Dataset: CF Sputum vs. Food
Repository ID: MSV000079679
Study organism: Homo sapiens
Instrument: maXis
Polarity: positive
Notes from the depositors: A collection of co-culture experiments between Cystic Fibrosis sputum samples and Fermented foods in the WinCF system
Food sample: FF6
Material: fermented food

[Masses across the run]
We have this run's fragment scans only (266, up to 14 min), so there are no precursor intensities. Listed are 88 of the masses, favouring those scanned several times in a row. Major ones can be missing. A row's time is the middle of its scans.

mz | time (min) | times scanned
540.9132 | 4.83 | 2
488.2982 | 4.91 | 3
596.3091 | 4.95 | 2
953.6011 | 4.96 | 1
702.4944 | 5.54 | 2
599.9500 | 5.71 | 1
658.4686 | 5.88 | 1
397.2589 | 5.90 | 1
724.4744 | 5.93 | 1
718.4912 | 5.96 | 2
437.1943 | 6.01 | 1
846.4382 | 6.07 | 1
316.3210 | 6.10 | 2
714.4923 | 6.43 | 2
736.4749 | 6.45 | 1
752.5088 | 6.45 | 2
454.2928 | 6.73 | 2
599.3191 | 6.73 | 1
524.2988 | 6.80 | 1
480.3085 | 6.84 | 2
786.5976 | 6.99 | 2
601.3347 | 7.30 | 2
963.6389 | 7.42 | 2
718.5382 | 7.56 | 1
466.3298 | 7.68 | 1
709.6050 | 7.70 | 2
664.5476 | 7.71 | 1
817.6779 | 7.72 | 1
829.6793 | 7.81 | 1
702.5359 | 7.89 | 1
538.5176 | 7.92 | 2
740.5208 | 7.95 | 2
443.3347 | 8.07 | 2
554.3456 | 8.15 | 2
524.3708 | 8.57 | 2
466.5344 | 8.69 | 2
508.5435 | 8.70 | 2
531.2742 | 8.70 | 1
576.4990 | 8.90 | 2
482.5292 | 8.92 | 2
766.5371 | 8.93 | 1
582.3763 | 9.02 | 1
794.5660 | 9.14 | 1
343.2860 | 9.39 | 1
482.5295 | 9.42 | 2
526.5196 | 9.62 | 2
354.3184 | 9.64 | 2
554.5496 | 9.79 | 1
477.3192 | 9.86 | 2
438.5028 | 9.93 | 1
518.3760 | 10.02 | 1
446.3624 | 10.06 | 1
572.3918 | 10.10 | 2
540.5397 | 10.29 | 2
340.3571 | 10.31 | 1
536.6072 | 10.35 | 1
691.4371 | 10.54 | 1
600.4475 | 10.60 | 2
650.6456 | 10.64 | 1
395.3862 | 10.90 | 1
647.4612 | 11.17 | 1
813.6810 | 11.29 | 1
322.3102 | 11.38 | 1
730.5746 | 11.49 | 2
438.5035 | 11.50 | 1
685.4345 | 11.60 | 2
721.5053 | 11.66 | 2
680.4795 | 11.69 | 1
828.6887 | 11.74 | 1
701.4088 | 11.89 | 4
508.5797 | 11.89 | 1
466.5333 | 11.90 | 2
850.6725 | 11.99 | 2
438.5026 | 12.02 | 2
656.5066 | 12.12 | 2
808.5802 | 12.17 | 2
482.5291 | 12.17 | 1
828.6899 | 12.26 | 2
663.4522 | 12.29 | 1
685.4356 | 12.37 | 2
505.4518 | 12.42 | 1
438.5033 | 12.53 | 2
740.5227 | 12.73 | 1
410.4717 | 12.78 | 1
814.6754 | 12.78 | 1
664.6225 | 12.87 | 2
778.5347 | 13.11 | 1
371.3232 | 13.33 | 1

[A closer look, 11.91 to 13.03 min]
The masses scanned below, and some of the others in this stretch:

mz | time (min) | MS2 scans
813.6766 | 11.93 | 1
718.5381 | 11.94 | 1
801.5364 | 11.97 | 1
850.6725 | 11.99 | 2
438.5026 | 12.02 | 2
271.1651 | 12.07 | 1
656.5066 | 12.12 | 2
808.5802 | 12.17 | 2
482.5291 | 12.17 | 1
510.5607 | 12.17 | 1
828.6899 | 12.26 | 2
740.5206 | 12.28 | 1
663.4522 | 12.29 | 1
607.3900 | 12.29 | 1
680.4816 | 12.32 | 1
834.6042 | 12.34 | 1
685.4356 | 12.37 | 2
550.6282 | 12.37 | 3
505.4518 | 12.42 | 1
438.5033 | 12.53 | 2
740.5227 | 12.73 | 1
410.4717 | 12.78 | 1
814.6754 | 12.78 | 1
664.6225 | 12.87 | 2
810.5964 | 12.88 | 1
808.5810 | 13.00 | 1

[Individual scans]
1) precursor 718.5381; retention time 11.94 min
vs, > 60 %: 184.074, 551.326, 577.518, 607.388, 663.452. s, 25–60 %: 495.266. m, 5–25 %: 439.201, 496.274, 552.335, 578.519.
Composition C39H77NO8P+; not identified further. Some main peaks are unassigned, so the spectrum may be mixed.

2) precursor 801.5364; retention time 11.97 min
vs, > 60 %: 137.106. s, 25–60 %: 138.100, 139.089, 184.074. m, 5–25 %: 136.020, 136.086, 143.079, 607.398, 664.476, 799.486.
No annotation.

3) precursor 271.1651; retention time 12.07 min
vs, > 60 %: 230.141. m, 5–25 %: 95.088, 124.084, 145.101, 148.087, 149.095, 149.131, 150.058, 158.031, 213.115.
Low-mass fragments fit 148.087 C8H10N3+, 145.101 C11H13+.

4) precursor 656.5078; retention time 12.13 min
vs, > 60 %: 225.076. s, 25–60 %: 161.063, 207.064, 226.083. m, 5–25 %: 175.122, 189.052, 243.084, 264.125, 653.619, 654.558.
Ion formula probably C37H70NO8+. This scan alone may not settle the call.

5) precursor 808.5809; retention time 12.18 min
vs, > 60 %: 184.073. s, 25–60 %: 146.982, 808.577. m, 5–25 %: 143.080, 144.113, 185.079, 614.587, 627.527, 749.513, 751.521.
Ion formula probably C44H84NNaO8P+.
Assigned peaks:
146.982: C2H5NaO4P+
749.513: C41H75NaO8P+ (loss of C3H9N)
808.577: precursor

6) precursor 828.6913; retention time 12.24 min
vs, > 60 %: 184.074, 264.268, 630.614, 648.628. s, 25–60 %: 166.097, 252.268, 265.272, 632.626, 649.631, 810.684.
Neutral losses: H2O to 810.684, C6H12O6 to 648.628. Low-mass fragments fit 166.097 C8H12N3O+.

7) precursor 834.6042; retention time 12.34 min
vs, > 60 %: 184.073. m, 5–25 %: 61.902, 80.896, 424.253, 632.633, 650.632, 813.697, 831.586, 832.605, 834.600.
phosphatidylcholine; PC 40:6; C48H84NO8P; [M+H]+.
Assigned peaks:
632.633: C42H82NO2+
834.600: precursor

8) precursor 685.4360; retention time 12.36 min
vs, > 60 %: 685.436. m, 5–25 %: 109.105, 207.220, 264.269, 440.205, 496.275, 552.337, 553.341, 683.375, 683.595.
Ion formula probably C42H63NaO4P+. Another ion of the same compound would help confirm this.

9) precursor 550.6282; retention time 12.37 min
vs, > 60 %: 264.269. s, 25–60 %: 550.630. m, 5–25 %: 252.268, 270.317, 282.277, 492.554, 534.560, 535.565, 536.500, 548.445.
Ion formula probably C38H80N+.

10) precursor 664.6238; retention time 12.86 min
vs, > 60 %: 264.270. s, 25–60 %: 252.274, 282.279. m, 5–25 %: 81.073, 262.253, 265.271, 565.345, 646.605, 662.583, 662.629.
Ion formula probably C42H82NO4+. Some main peaks are unassigned, so the spectrum may be mixed.

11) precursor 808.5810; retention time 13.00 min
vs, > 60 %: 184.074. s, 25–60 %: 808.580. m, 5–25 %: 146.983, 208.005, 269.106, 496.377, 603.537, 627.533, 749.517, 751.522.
No annotation.

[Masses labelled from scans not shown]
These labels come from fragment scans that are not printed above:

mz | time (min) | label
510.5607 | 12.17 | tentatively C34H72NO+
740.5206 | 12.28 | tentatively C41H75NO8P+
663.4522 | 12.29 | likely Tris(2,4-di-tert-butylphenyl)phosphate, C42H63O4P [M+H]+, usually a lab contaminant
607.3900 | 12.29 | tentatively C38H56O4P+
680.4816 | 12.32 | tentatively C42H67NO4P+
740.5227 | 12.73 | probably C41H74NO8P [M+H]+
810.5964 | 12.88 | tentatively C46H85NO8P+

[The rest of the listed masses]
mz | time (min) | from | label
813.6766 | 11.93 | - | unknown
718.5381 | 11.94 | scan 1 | probably C39H77NO8P+ (the spectrum may be mixed)
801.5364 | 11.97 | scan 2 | unknown
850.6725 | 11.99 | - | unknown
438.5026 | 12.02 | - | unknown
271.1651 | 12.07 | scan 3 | unknown
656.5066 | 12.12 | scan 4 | tentatively C37H70NO8+
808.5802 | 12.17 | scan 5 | tentatively C44H84NNaO8P+
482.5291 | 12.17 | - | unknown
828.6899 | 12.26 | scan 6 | unknown
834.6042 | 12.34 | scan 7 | PC 40:6, C48H84NO8P [M+H]+
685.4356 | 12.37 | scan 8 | tentatively C42H63NaO4P+
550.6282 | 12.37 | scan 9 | tentatively C38H80N+
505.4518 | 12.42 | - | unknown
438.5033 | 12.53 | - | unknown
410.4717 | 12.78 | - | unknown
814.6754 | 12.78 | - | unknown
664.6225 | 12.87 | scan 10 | tentatively C42H82NO4+ (the spectrum may be mixed)
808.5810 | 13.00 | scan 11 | unknown